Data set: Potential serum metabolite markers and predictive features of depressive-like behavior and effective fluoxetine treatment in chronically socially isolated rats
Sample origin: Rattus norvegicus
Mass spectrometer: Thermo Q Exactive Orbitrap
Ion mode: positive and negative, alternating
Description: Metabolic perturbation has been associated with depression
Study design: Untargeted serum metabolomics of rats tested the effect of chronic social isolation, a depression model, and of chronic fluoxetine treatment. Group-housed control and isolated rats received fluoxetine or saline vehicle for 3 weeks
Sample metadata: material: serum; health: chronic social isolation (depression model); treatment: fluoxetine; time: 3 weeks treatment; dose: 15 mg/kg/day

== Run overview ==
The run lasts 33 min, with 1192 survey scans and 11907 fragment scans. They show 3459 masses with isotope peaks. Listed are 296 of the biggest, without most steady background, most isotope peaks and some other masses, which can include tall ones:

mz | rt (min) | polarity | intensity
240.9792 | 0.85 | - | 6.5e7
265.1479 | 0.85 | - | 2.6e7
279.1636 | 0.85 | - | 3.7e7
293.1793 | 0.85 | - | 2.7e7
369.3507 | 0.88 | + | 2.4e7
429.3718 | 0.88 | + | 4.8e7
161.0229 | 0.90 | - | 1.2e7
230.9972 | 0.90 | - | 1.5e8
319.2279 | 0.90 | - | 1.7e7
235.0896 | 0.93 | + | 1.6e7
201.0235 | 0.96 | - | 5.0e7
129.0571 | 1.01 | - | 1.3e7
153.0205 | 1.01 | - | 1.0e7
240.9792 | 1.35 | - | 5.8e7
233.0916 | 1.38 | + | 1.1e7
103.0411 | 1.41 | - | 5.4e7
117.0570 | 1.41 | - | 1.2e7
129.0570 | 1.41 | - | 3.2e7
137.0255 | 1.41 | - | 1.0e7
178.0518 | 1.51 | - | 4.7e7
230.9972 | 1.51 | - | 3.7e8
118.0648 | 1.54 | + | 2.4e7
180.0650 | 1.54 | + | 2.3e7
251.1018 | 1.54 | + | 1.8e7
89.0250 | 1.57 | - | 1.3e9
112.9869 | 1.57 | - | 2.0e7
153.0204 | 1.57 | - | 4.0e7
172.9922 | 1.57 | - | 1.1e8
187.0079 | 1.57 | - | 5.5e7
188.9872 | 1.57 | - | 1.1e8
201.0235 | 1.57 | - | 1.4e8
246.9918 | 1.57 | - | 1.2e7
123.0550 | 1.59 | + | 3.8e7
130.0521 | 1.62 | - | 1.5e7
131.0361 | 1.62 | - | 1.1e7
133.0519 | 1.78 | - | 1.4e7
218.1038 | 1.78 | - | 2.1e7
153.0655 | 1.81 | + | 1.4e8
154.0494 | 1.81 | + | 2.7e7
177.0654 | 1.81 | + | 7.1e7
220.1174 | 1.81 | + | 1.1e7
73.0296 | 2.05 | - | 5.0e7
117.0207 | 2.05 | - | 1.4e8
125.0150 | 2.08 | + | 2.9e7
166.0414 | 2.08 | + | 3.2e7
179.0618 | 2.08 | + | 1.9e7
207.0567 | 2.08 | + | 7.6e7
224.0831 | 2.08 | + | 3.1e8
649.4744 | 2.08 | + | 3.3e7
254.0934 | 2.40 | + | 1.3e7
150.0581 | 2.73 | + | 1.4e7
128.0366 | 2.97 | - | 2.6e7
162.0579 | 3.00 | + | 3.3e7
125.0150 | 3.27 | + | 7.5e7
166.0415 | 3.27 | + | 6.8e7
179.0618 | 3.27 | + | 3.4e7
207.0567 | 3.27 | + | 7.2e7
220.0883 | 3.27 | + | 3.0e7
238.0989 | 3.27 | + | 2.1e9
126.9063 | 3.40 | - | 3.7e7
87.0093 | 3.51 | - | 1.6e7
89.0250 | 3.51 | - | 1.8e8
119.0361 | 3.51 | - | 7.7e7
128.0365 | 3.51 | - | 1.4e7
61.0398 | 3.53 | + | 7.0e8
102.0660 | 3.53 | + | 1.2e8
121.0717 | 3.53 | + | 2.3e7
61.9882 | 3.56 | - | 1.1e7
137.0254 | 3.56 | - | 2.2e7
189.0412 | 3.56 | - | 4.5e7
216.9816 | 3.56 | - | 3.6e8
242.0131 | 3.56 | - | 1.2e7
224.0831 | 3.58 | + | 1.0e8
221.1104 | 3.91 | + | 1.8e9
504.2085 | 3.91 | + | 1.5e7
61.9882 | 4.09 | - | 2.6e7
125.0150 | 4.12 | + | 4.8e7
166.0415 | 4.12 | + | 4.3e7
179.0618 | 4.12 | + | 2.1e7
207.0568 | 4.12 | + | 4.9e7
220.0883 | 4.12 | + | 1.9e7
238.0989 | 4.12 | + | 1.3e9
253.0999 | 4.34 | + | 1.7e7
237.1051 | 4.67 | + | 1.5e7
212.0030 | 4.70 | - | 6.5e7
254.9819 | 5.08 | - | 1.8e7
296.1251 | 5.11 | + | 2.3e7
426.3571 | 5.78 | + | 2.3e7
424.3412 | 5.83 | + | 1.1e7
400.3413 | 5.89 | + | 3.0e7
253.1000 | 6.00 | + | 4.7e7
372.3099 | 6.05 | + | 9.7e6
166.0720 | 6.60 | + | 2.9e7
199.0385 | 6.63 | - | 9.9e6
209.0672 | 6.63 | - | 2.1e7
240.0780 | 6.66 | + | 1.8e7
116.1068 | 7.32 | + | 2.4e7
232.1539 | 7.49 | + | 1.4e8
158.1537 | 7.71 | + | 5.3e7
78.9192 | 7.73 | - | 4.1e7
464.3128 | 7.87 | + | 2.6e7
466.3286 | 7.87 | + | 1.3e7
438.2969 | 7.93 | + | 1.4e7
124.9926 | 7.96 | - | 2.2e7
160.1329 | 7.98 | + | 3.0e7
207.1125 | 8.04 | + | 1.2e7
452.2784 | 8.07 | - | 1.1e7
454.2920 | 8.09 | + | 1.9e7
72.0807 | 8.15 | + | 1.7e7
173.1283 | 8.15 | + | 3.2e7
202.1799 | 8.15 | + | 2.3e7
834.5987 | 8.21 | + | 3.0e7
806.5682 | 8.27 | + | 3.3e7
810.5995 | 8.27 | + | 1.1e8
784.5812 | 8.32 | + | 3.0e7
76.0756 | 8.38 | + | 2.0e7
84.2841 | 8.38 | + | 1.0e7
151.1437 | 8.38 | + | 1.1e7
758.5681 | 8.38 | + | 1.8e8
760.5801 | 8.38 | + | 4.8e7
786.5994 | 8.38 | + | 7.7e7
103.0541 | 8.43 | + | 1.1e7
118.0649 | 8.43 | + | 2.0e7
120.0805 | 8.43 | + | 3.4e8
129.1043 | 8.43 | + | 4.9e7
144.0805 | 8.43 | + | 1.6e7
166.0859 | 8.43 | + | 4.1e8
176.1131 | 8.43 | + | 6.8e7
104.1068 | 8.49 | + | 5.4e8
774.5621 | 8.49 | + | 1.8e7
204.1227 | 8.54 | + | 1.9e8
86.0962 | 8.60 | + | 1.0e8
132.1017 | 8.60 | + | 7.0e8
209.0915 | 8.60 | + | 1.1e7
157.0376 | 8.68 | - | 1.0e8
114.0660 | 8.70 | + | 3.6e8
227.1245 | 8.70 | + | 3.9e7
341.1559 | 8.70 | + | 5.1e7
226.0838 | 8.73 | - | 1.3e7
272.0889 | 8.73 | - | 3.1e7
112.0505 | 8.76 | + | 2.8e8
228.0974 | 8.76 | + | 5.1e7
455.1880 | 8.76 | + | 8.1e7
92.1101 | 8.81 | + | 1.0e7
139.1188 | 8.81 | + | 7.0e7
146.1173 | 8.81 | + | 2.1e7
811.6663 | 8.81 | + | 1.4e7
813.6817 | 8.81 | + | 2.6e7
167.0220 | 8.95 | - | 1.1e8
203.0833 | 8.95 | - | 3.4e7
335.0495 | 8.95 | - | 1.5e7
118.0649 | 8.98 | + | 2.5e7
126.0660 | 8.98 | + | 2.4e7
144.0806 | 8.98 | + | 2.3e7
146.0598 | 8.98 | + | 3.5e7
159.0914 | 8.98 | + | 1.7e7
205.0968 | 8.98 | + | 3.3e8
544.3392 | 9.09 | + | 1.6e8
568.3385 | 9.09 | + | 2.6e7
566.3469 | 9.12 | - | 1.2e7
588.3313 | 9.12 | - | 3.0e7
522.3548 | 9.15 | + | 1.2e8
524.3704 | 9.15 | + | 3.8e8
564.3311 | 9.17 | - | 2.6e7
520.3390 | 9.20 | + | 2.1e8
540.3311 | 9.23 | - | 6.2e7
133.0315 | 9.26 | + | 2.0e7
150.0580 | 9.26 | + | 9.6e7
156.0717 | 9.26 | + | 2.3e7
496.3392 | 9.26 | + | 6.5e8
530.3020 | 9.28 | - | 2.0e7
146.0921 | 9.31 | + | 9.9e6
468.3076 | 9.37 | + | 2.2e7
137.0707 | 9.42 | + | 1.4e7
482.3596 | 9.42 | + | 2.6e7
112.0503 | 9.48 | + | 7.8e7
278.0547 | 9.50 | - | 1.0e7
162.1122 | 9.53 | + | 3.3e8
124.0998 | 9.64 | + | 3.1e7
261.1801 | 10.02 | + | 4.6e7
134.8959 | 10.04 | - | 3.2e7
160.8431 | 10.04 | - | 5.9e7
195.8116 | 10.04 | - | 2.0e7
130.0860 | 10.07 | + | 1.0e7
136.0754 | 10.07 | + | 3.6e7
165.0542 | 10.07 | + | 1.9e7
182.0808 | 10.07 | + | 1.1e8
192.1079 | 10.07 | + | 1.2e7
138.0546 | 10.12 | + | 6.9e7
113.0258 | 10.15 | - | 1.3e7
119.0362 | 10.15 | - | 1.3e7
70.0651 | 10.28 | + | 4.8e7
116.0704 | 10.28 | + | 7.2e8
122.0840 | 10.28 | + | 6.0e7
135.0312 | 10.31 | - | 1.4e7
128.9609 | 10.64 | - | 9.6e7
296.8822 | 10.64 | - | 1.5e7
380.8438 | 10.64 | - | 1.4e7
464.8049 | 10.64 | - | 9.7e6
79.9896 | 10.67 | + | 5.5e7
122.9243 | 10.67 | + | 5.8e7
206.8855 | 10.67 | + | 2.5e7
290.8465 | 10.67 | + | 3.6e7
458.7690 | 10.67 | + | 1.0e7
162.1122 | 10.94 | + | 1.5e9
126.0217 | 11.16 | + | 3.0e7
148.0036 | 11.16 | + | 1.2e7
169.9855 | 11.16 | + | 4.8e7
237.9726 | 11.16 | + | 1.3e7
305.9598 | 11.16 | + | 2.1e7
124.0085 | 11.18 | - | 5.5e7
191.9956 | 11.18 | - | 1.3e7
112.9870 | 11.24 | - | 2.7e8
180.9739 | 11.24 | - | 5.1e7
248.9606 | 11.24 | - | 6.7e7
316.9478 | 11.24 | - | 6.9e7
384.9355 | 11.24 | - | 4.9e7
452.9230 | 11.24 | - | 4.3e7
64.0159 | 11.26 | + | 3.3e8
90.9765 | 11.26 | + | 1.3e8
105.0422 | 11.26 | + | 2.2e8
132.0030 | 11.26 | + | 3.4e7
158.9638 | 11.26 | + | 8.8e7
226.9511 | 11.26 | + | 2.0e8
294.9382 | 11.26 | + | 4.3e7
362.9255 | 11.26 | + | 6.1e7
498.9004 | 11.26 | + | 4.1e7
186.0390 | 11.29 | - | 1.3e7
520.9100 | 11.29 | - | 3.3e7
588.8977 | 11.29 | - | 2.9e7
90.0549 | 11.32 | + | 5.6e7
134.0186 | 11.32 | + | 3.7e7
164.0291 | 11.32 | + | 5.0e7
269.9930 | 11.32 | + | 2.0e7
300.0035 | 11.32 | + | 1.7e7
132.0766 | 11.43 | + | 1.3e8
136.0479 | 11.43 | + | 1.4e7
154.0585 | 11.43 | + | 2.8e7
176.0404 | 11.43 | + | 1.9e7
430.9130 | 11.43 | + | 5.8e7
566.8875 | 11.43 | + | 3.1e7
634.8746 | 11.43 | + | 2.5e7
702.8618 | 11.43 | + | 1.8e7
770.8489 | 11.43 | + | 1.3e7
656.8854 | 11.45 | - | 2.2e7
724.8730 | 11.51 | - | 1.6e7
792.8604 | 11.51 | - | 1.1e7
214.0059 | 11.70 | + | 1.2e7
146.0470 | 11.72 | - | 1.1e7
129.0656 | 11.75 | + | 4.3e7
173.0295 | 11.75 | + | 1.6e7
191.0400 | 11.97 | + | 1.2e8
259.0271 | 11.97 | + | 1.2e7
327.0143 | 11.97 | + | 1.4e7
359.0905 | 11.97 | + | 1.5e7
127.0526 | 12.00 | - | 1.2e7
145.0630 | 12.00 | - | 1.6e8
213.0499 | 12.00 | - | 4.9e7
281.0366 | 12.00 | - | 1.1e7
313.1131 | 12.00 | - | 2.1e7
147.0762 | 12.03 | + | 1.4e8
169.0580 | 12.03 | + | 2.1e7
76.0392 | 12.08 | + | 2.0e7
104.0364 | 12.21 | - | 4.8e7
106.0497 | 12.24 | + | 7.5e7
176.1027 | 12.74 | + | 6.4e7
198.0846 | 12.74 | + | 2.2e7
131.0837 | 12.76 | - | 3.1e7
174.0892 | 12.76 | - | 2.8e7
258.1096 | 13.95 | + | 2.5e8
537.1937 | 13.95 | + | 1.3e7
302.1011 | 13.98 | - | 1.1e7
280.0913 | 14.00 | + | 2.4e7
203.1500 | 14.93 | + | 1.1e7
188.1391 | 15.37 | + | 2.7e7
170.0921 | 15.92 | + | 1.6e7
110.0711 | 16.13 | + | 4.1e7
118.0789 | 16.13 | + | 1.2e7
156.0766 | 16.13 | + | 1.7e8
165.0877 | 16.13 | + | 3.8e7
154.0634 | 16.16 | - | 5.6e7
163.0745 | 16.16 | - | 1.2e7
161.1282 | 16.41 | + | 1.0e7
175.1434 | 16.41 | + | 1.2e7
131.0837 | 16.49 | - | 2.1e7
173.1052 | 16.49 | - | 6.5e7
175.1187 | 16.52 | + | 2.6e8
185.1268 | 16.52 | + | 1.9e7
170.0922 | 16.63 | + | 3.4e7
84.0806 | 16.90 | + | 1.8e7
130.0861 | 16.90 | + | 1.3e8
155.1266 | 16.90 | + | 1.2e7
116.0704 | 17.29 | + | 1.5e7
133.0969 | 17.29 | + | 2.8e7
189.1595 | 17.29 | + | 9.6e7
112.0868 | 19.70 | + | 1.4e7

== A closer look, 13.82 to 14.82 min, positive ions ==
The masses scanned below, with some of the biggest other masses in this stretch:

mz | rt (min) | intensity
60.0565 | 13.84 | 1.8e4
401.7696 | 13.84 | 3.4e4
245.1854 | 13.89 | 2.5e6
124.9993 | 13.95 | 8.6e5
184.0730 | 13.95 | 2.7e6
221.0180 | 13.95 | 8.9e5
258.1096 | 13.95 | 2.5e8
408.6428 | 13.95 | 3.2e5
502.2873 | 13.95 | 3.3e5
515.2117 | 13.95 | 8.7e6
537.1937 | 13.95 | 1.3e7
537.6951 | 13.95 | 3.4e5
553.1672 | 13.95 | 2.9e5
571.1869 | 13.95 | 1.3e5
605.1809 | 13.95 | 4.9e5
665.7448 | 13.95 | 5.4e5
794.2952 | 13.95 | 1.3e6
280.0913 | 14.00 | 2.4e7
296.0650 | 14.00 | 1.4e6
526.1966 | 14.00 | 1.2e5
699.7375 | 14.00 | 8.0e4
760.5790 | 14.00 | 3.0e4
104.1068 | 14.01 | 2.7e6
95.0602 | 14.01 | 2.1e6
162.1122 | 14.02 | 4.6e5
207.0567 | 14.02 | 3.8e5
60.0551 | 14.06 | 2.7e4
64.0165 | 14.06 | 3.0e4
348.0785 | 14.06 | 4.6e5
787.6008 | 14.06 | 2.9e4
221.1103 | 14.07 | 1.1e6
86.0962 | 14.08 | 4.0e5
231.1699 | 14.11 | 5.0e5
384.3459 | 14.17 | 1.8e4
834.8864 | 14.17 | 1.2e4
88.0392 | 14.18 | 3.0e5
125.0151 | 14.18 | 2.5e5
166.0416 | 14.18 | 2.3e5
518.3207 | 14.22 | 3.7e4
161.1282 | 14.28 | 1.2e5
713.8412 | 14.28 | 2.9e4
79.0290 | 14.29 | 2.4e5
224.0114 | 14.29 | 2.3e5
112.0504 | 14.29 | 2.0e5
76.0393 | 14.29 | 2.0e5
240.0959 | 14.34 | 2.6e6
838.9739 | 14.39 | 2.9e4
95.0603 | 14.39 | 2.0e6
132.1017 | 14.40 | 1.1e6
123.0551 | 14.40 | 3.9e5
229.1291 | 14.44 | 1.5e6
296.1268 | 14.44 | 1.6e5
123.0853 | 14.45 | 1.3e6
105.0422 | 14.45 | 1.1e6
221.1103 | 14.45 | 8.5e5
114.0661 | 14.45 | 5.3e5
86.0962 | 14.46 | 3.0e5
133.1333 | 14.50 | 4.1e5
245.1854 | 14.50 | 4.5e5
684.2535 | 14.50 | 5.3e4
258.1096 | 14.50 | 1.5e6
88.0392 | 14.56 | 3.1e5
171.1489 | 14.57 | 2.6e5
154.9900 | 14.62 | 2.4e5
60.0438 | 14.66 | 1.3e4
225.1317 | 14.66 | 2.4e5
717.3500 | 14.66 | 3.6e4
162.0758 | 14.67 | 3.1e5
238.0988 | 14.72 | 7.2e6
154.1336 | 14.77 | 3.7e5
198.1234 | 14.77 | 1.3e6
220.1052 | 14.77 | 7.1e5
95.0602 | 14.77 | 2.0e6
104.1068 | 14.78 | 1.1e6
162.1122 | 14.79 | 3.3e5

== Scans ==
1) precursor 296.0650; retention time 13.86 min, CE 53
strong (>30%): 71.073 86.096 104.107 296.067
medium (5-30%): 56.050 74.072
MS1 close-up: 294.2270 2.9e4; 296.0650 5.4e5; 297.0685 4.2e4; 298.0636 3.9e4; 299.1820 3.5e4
Best structure, with high confidence: Glycero-3-phosphocholine, C[N+](C)(C)CCOP(=O)([O-])OCC(O)CO (C8H20NO6P, [M+K]+).
Peak assignments:
  296.067: C8H20KNO6P+ (precursor)
  104.107: C5H14NO+ choline
  86.096: C5H12N+
  56.050: C3H6N+
Ranked candidates for C8H20NO6P [M+K]+:
  Glycero-3-phosphocholine, C[N+](C)(C)CCOP(=O)([O-])OCC(O)CO: 0.93
  something else: 0.07

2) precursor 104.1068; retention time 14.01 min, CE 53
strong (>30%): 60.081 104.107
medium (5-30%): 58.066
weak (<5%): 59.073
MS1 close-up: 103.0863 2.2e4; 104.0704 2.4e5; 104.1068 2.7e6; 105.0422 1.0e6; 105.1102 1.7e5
Best structure, with high confidence: Choline, C[N+](C)(C)CCO (C5H14NO, [M]+). Likely class: Organonitrogen compounds.
Peak assignments:
  104.107: C5H14NO+ (precursor)
  60.081: C3H10N+ protonated trimethylamine
  58.066: C3H8N+ dimethyliminium
Ranked candidates for C5H14NO [M]+:
  Choline, C[N+](C)(C)CCO: 0.92
  something else: 0.08

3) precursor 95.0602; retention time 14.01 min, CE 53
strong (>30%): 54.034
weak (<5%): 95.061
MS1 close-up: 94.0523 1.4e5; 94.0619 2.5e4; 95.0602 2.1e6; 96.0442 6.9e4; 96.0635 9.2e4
The ion is C5H7N2+.
Peak assignments:
  95.061: C5H7N2+ (precursor)
  54.034: C3H4N+ (C2H3N lost)

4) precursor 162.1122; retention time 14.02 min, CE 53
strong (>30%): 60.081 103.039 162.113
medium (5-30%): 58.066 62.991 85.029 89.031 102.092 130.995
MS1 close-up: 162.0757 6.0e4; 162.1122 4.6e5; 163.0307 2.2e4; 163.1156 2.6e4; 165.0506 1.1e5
The ion is C7H16NO3+. Likely class: Organonitrogen compounds.
Peak assignments:
  162.113: C7H16NO3+ (precursor)
  103.039: C4H7O3+ (C3H9N lost)
  102.092: C5H12NO+ (C2H4O2 lost)
  85.029: C4H5O2+
  60.081: C3H10N+
  58.066: C3H8N+

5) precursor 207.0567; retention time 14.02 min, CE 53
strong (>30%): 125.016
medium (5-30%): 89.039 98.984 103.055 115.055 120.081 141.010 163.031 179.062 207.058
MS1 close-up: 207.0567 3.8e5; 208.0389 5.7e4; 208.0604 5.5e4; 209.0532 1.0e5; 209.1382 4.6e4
Precursor ion composition C12H12ClO+; no structure assigned.
Peak assignments:
  207.058: C12H12ClO+ (precursor)
  179.062: C11H12Cl+ (CO lost)
  163.031: C10H8Cl+ (C2H4O lost)
  141.010: C7H6ClO+ (C5H6 lost)
  125.016: C7H6Cl+ (C5H6O lost)
  115.055: C9H7+ (C3H5ClO lost)
  103.055: C8H7+
  89.039: C7H5+

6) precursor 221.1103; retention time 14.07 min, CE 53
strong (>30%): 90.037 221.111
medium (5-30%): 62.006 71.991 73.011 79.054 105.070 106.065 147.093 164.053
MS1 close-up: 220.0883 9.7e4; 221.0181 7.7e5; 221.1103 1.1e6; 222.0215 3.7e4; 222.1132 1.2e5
Xylazine, C12H16N2S, [M+H]+, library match (level 2). SMILES Cc1cccc(C)c1NC1=NCCCS1. Belongs to Benzenoids / Benzene and substituted derivatives.
Peak assignments:
  221.111: C12H17N2S+ (precursor)
  164.053: C9H10NS+ (C3H7N lost)
  147.093: C9H11N2+ (C3H6S lost)
  106.065: C7H8N+
  105.070: C8H9+ from *c1c(C)cccc1C
  90.037: C3H8NS+
  73.011: C3H5S+
  71.991: C2H2NS+
  62.006: CH4NS+

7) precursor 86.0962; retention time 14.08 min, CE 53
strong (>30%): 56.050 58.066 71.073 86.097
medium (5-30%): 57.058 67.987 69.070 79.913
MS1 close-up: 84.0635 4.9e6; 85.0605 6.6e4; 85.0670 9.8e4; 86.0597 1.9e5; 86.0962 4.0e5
The ion is C5H12N+. Possibly formed in the source.
Peak assignments:
  86.097: C5H12N+ (precursor)
  69.070: C5H9+ (NH3 lost)
  58.066: C3H8N+ (C2H4 lost)
  56.050: C3H6N+ (C2H6 lost)

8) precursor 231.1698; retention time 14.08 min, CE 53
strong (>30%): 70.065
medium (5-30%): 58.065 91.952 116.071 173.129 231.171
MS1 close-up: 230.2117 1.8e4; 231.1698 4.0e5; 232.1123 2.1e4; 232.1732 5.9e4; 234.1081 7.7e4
The ion is C11H23N2O3+.
Peak assignments:
  231.171: C11H23N2O3+ (precursor)
  173.129: C8H17N2O2+ (C3H6O lost)
  116.071: C5H10NO2+
  70.065: C4H8N+
  58.065: C3H8N+

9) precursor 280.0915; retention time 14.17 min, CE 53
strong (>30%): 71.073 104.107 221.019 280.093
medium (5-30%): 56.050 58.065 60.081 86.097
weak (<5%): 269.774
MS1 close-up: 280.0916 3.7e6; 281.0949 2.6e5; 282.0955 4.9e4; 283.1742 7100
This mass peaks at the same time as that of scan 1, and the two masses fit one molecule, C8H20NO6P, as [M+K]+ there and [M+Na]+ here. [M+Na]+, C8H20NO6P, C[N+](C)(C)CCOP(=O)([O-])OCC(O)CO, Glycero-3-phosphocholine [level 2]. Class: Glycerophospholipids.
Peak assignments:
  280.093: C8H20NNaO6P+ (precursor)
  221.019: C5H11NaO6P+ from *CCOP(=O)([O-])OCC(O)CO
  104.107: C5H14NO+ choline
  86.097: C5H12N+
  60.081: C3H10N+ protonated trimethylamine
  58.065: C3H8N+ dimethyliminium

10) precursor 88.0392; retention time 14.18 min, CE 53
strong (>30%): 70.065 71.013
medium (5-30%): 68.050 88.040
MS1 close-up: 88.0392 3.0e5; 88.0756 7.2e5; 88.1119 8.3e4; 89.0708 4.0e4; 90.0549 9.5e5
The ion is C3H6NO2+.
Peak assignments:
  88.040: C3H6NO2+ (precursor)
  71.013: C3H3O2+ (NH3 lost)

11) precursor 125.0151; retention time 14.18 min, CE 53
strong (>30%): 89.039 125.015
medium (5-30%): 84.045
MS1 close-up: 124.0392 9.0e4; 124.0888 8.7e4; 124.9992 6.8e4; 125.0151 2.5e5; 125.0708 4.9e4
The ion is C7H6Cl+. Possibly formed in the source.
Peak assignments:
  125.015: C7H6Cl+ (precursor)
  89.039: C7H5+ (HCl lost)

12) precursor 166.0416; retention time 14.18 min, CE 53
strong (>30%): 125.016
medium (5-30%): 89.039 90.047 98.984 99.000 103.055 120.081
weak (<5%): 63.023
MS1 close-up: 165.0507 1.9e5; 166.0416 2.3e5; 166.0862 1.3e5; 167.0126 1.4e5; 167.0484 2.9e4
The ion is C9H9ClN+.
Peak assignments:
  125.016: C7H6Cl+ (C2H3N lost)
  103.055: C8H7+ (CH2ClN lost)
  99.000: C5H4Cl+ (C4H5N lost)
  89.039: C7H5+ (C2H4ClN lost)
  63.023: C5H3+

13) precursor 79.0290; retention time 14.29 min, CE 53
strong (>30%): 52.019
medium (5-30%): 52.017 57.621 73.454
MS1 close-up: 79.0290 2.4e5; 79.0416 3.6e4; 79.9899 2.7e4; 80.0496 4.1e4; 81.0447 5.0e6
Ion formula probably C4H3N2+.
Peak assignments:
  52.019: C3H2N+ (HCN lost)

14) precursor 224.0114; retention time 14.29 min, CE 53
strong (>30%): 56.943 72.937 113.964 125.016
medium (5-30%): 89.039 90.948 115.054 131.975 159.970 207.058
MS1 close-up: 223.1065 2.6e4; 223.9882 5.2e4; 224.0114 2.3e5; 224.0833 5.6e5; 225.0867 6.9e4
Formula: undetermined. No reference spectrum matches. The spectrum may be mixed.

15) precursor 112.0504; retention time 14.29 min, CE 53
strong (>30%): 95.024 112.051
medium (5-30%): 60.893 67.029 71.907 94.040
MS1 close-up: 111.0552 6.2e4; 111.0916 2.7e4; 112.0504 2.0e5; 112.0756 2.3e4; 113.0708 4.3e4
[M+H]+ of C4H5N3O; a weak lead is Cytosine, N=c1ccnc(O)[nH]1 or something close to it.
Peak assignments:
  112.051: C4H6N3O+ (precursor)
  95.024: C4H3N2O+ (NH3 lost)
  94.040: C4H4N3+ (H2O lost)
  67.029: C3H3N2+ (CH3NO lost)
Ranked candidates for C4H5N3O [M+H]+:
  Cytosine, N=c1ccnc(O)[nH]1: 0.25
  4-methanimidoyl-1,3-dihydroimidazol-2-one, N=Cc1c[nH]c(=O)[nH]1: 0.06
  Isocytosine, Nc1nc(=O)cc[nH]1: 0.06
  something else: 0.63

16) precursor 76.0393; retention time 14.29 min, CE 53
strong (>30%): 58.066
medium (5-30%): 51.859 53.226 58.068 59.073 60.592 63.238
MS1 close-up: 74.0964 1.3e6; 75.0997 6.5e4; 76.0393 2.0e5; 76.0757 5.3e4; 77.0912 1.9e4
Ion formula probably C2H6NO2+. Much of the strong signal is not assigned to this ion.

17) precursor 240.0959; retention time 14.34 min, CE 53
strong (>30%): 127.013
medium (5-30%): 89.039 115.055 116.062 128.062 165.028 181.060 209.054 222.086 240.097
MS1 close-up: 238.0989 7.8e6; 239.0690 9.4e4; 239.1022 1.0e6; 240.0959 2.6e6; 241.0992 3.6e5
The ion is C13H17ClNO+. The selected precursor is its M+2 isotope peak.

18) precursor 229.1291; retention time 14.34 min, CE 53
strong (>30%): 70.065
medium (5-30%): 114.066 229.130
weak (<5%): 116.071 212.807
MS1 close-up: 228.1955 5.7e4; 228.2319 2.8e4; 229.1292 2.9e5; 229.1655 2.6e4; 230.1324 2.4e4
Likely CC1NC(=NCCCC(N)C(=O)O)N=C1O (C9H16N4O3, [M+H]+).
Peak assignments:
  229.130: C9H17N4O3+ (precursor)
  116.071: C5H10NO2+ from *CCCC(N)C(=O)O
  114.066: C4H8N3O+ from *N=C1N=C(O)C(C)N1
  70.065: C4H8N+
Ranked candidates for C9H16N4O3 [M+H]+:
  CC1NC(=NCCCC(N)C(=O)O)N=C1O: 0.86
  something else: 0.14

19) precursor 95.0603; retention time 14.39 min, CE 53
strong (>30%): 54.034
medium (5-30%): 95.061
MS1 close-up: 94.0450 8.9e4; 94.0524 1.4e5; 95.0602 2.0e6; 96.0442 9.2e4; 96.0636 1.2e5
The ion is C5H7N2+.
Peak assignments:
  95.061: C5H7N2+ (precursor)
  54.034: C3H4N+ (C2H3N lost)

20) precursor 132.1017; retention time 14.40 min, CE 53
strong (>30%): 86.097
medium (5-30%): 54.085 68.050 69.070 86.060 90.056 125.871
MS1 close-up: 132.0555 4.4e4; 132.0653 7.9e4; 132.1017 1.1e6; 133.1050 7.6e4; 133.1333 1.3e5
[M+H]+ of C6H13NO2; a weak lead is Leucine, CC(C)CC(N)C(=O)O or something close to it. Likely class: Carboxylic acids and derivatives.
Peak assignments:
  90.056: C3H8NO2+ (C3H6 lost)
  86.097: C5H12N+ (CH2O2 lost)
  86.060: C4H8NO+ (C2H6O lost)
  69.070: C5H9+ (CH5NO2 lost)
  68.050: C4H6N+

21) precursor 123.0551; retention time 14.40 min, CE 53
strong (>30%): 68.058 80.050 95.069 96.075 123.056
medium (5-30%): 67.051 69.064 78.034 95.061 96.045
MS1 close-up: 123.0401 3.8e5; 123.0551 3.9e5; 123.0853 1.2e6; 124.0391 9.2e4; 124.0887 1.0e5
The ion is C6H7N2O+. The spectrum may be mixed.

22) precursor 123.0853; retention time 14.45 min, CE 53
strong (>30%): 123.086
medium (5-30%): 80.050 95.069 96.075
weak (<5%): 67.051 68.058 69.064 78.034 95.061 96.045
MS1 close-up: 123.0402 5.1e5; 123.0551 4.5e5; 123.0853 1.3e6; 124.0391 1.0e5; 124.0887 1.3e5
Neutral losses: HCN to 96.075. Formula: undetermined. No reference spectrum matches.

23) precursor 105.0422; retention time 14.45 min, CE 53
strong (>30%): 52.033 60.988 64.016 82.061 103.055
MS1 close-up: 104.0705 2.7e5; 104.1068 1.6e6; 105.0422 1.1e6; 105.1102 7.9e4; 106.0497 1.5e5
Ion formula probably C4H6N2Na+.

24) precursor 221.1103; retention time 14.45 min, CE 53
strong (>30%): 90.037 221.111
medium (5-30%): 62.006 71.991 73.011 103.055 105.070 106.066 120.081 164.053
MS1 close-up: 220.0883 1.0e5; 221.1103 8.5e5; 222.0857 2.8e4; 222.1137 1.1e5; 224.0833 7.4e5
Tentatively Xylazine, Cc1cccc(C)c1NC1=NCCCS1 (C12H16N2S, [M+H]+).
Peak assignments:
  221.111: C12H17N2S+ (precursor)
  164.053: C9H10NS+ (C3H7N lost)
  120.081: C8H10N+
  106.066: C7H8N+
  105.070: C8H9+
  103.055: C8H7+
  90.037: C3H8NS+
  73.011: C3H5S+
  71.991: C2H2NS+
  62.006: CH4NS+
Ranked candidates for C12H16N2S [M+H]+:
  Xylazine, Cc1cccc(C)c1NC1=NCCCS1: 0.52
  something else: 0.48

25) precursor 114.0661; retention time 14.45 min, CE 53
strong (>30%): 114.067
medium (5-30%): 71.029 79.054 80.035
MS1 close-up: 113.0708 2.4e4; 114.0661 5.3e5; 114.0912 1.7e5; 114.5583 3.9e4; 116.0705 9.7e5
Ion formula probably C4H8N3O+. This scan alone may not settle the call.

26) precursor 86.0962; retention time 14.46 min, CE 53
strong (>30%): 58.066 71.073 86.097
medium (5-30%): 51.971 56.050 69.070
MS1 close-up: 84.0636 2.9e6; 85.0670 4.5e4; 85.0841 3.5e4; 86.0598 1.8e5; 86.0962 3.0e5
The ion is C5H12N+.
Peak assignments:
  86.097: C5H12N+ (precursor)
  69.070: C5H9+ (NH3 lost)
  58.066: C3H8N+ (C2H4 lost)
  56.050: C3H6N+ (C2H6 lost)

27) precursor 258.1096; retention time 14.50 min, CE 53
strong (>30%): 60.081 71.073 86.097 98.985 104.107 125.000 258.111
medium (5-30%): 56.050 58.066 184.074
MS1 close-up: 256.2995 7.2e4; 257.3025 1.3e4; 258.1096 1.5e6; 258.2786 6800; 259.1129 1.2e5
[M]+, C8H21NO6P, C[N+](C)(C)CCOP(=O)(O)OCC(O)CO, Glycero-3-phosphocholine [level 2]. Compound class: Lipids and lipid-like molecules / Glycerophospholipids.
Peak assignments:
  258.111: C8H21NO6P+ (precursor)
  184.074: C5H15NO4P+ (C3H6O2 lost)
  125.000: C2H6O4P+
  104.107: C5H14NO+
  98.985: H4O4P+
  86.097: C5H12N+
  60.081: C3H10N+
  58.066: C3H8N+
  56.050: C3H6N+

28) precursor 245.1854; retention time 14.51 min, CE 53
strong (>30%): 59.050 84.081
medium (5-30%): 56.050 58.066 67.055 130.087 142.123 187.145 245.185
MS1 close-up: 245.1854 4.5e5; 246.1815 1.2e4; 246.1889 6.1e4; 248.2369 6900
The ion is C12H25N2O3+.
Peak assignments:
  245.185: C12H25N2O3+ (precursor)
  187.145: C9H19N2O2+ (C3H6O lost)
  142.123: C8H16NO+
  130.087: C6H12NO2+
  84.081: C5H10N+
  67.055: C5H7+
  59.050: C3H7O+
  58.066: C3H8N+
  56.050: C3H6N+

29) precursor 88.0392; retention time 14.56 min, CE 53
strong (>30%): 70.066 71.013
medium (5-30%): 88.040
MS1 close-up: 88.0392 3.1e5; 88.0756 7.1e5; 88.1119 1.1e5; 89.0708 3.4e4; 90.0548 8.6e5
The ion is C3H6NO2+.
Peak assignments:
  88.040: C3H6NO2+ (precursor)
  71.013: C3H3O2+ (NH3 lost)

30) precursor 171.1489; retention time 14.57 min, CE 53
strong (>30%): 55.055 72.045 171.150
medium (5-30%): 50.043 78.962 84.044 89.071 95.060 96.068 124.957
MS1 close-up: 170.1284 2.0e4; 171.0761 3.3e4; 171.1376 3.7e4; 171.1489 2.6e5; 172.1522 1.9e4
C9H19N2O+; most likely C9H18N2O as [M+H]+. No structure assigned.
Peak assignments:
  171.150: C9H19N2O+ (precursor)
  89.071: C3H9N2O+ (C6H10 lost)
  84.044: C4H6NO+ (C5H13N lost)
  72.045: C3H6NO+ (C6H13N lost)
  55.055: C4H7+
Ranked candidates for C9H18N2O [M+H]+:
  3-Cyclohexyl-1,1-dimethylurea, CN(C)C(=O)NC1CCCCC1: 0.16
  something else: 0.84

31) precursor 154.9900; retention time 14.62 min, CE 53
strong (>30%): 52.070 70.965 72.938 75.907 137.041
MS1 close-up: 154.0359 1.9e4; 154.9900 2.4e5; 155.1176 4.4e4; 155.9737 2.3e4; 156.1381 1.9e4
Likely inorganic or metal-containing ion.

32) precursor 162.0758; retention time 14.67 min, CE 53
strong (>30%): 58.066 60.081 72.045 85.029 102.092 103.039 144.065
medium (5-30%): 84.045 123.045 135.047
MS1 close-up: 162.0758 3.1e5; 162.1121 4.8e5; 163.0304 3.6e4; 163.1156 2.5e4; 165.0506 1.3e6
The ion is C6H12NO4+.
Peak assignments:
  144.065: C6H10NO3+ (H2O lost)
  103.039: C4H7O3+ (C2H5NO lost)
  85.029: C4H5O2+ (C2H7NO2 lost)
  84.045: C4H6NO+ (C2H6O3 lost)
  72.045: C3H6NO+ (C3H6O3 lost)
  60.081: C3H10N+
  58.066: C3H8N+
Ranked candidates for C6H13NO5 [M+H-H2O]+:
  Glucosamine, NC1C(O)OC(CO)C(O)C1O: 0.14
  2-amino-6-(hydroxymethyl)oxane-3,4,5-triol, NC1OC(CO)C(O)C(O)C1O: 0.11
  3-amino-3-deoxy-glucopyranose, NC1C(O)C(O)OC(CO)C1O: 0.07
  something else: 0.68

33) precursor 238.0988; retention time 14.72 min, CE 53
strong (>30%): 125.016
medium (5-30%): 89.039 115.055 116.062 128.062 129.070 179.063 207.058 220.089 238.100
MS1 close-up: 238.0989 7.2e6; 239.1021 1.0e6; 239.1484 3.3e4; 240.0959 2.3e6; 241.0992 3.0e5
Ketamine, C13H16ClNO, [M+H]+, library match (level 2). SMILES CNC1(c2ccccc2Cl)CCCCC1=O.
Peak assignments:
  238.100: C13H17ClNO+ (precursor)
  129.070: C10H9+
  128.062: C10H8+•
  125.016: C7H6Cl+ chlorobenzyl
  115.055: C9H7+
  89.039: C7H5+

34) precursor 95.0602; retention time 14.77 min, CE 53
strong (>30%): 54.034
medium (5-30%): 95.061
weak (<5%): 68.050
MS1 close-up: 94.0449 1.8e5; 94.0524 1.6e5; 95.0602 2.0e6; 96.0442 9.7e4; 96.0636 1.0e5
The ion is C5H7N2+. Possibly formed in the source.
Peak assignments:
  95.061: C5H7N2+ (precursor)
  68.050: C4H6N+ (HCN lost)
  54.034: C3H4N+ (C2H3N lost)

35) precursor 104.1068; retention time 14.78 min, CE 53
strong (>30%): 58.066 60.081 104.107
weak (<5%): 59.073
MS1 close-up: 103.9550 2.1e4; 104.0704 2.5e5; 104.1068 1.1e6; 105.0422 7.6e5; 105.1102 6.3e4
Best structure, with high confidence: Choline, C[N+](C)(C)CCO (C5H14NO, [M]+). Likely class: Organonitrogen compounds.
Peak assignments:
  104.107: C5H14NO+ (precursor)
  60.081: C3H10N+ protonated trimethylamine
  58.066: C3H8N+ dimethyliminium
Ranked candidates for C5H14NO [M]+:
  Choline, C[N+](C)(C)CCO: 0.92
  something else: 0.08

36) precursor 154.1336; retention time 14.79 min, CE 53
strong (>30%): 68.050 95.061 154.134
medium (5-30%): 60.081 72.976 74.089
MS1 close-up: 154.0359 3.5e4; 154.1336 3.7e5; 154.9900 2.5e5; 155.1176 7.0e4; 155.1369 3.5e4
The ion is C8H16N3+. Possibly formed in the source.
Peak assignments:
  154.134: C8H16N3+ (precursor)
  95.061: C5H7N2+ (C3H9N lost)
  68.050: C4H6N+ (C4H10N2 lost)
  60.081: C3H10N+ (C5H6N2 lost)

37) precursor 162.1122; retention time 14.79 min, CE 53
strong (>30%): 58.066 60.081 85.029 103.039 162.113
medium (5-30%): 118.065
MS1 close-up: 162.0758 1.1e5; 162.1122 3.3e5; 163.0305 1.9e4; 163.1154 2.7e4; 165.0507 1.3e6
The ion is C7H16NO3+.
Peak assignments:
  162.113: C7H16NO3+ (precursor)
  103.039: C4H7O3+ (C3H9N lost)
  85.029: C4H5O2+
  60.081: C3H10N+
  58.066: C3H8N+

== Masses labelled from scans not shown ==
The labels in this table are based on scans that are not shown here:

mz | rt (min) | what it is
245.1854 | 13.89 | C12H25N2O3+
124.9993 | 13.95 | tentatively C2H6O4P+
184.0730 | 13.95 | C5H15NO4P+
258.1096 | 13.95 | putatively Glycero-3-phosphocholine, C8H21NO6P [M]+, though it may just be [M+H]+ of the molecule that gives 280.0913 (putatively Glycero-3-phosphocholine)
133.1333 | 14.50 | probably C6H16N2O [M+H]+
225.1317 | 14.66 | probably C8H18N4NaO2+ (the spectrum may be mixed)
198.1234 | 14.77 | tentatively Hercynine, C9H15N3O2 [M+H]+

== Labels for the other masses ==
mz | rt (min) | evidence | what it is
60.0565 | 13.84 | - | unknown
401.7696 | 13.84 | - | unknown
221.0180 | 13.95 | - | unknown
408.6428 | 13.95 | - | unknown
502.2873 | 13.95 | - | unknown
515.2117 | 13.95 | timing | probably [2M+H]+ of the molecule that gives 280.0913 (putatively Glycero-3-phosphocholine)
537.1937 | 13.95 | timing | probably [2M+Na]+ of the molecule that gives 280.0913 (putatively Glycero-3-phosphocholine)
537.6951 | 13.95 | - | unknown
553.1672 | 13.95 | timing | probably [2M+K]+ of the molecule that gives 280.0913 (putatively Glycero-3-phosphocholine)
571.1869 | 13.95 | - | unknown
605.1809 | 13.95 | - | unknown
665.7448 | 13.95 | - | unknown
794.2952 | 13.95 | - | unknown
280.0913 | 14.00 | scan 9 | putatively Glycero-3-phosphocholine, C8H20NO6P [M+Na]+
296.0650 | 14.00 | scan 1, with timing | probably [M+K]+ of the molecule that gives 280.0913 (putatively Glycero-3-phosphocholine)
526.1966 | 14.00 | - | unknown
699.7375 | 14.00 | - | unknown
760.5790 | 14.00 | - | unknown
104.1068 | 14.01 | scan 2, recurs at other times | Choline, C5H14NO [M]+ (perhaps background, or a peak's tail)
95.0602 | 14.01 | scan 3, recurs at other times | C5H7N2+ (perhaps background, or a peak's tail)
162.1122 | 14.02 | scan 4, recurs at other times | C7H16NO3+ (perhaps background, or a peak's tail)
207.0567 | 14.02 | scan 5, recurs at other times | C12H12ClO+ (perhaps background, or a peak's tail)
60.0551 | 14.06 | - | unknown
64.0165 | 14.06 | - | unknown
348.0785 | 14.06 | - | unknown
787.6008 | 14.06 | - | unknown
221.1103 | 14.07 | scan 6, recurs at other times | putatively Xylazine, C12H16N2S [M+H]+ (perhaps background, or a peak's tail)
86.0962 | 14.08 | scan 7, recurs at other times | C5H12N+ (perhaps background, or a peak's tail)
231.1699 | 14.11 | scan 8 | C11H23N2O3+
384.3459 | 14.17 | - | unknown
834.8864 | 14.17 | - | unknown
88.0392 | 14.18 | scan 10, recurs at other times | C3H6NO2+ (perhaps background, or a peak's tail)
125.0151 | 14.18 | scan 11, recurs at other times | probably C7H6Cl+ (perhaps background, or a peak's tail)
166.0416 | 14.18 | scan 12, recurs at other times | C9H9ClN+ (perhaps background, or a peak's tail)
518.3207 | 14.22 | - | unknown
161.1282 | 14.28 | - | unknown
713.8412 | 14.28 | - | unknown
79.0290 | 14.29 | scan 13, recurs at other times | tentatively C4H3N2+ (perhaps background, or a peak's tail)
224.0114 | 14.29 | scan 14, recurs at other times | unknown (perhaps background, or a peak's tail)
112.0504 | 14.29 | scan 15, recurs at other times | tentatively Cytosine or an isomer, C4H5N3O [M+H]+ (perhaps background, or a peak's tail)
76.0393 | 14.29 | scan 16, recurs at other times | tentatively C2H6NO2+ (the spectrum may be mixed) (perhaps background, or a peak's tail)
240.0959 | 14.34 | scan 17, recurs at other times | perhaps an isotope peak of C13H17ClNO+ (perhaps background, or a peak's tail)
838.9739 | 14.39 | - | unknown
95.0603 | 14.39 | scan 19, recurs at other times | C5H7N2+ (perhaps background, or a peak's tail)
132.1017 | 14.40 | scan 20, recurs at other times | tentatively Leucine or an isomer, C6H13NO2 [M+H]+ (perhaps background, or a peak's tail)
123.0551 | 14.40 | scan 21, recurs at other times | probably C6H7N2O+ (the spectrum may be mixed) (perhaps background, or a peak's tail)
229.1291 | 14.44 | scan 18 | likely CC1NC(=NCCCC(N)C(=O)O)N=C1O, C9H16N4O3 [M+H]+
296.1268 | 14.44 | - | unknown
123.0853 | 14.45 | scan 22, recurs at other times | unknown (perhaps background, or a peak's tail)
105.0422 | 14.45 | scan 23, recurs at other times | tentatively C4H6N2Na+ (perhaps background, or a peak's tail)
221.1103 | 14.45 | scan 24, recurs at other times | tentatively Xylazine, C12H16N2S [M+H]+ (perhaps background, or a peak's tail)
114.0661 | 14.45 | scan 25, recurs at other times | tentatively C4H8N3O+ (perhaps background, or a peak's tail)
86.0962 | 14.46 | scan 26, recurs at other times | C5H12N+ (perhaps background, or a peak's tail)
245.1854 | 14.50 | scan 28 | C12H25N2O3+
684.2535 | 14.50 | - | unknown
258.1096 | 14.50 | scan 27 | putatively Glycero-3-phosphocholine, C8H21NO6P [M]+
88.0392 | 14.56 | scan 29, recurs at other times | C3H6NO2+ (perhaps background, or a peak's tail)
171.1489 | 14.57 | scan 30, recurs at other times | probably C9H18N2O [M+H]+ (perhaps background, or a peak's tail)
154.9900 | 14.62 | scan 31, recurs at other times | probably an inorganic or metal-containing ion (perhaps background, or a peak's tail)
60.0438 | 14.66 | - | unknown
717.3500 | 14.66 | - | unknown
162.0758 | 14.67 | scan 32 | C6H12NO4+
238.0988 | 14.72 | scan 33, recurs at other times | putatively Ketamine, C13H16ClNO [M+H]+ (perhaps background, or a peak's tail)
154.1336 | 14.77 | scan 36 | C8H16N3+
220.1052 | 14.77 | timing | probably [M+Na]+ of the molecule that gives 198.1234 (tentatively Hercynine)
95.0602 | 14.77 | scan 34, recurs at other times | C5H7N2+ (perhaps background, or a peak's tail)
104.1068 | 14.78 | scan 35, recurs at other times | Choline, C5H14NO [M]+ (perhaps background, or a peak's tail)
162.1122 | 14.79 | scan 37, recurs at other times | C7H16NO3+ (perhaps background, or a peak's tail)

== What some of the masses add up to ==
- At 14.00 min, 5 masses probably come from one molecule, putatively Glycero-3-phosphocholine (C8H20NO6P): 280.0913 [M+Na]+, 296.0650 [M+K]+, 515.2117 [2M+H]+, 537.1937 [2M+Na]+ and 553.1672 [2M+K]+.
- At 14.77 min, 2 masses probably come from one molecule, tentatively Hercynine (C9H15N3O2): 198.1234 [M+H]+ and 220.1052 [M+Na]+.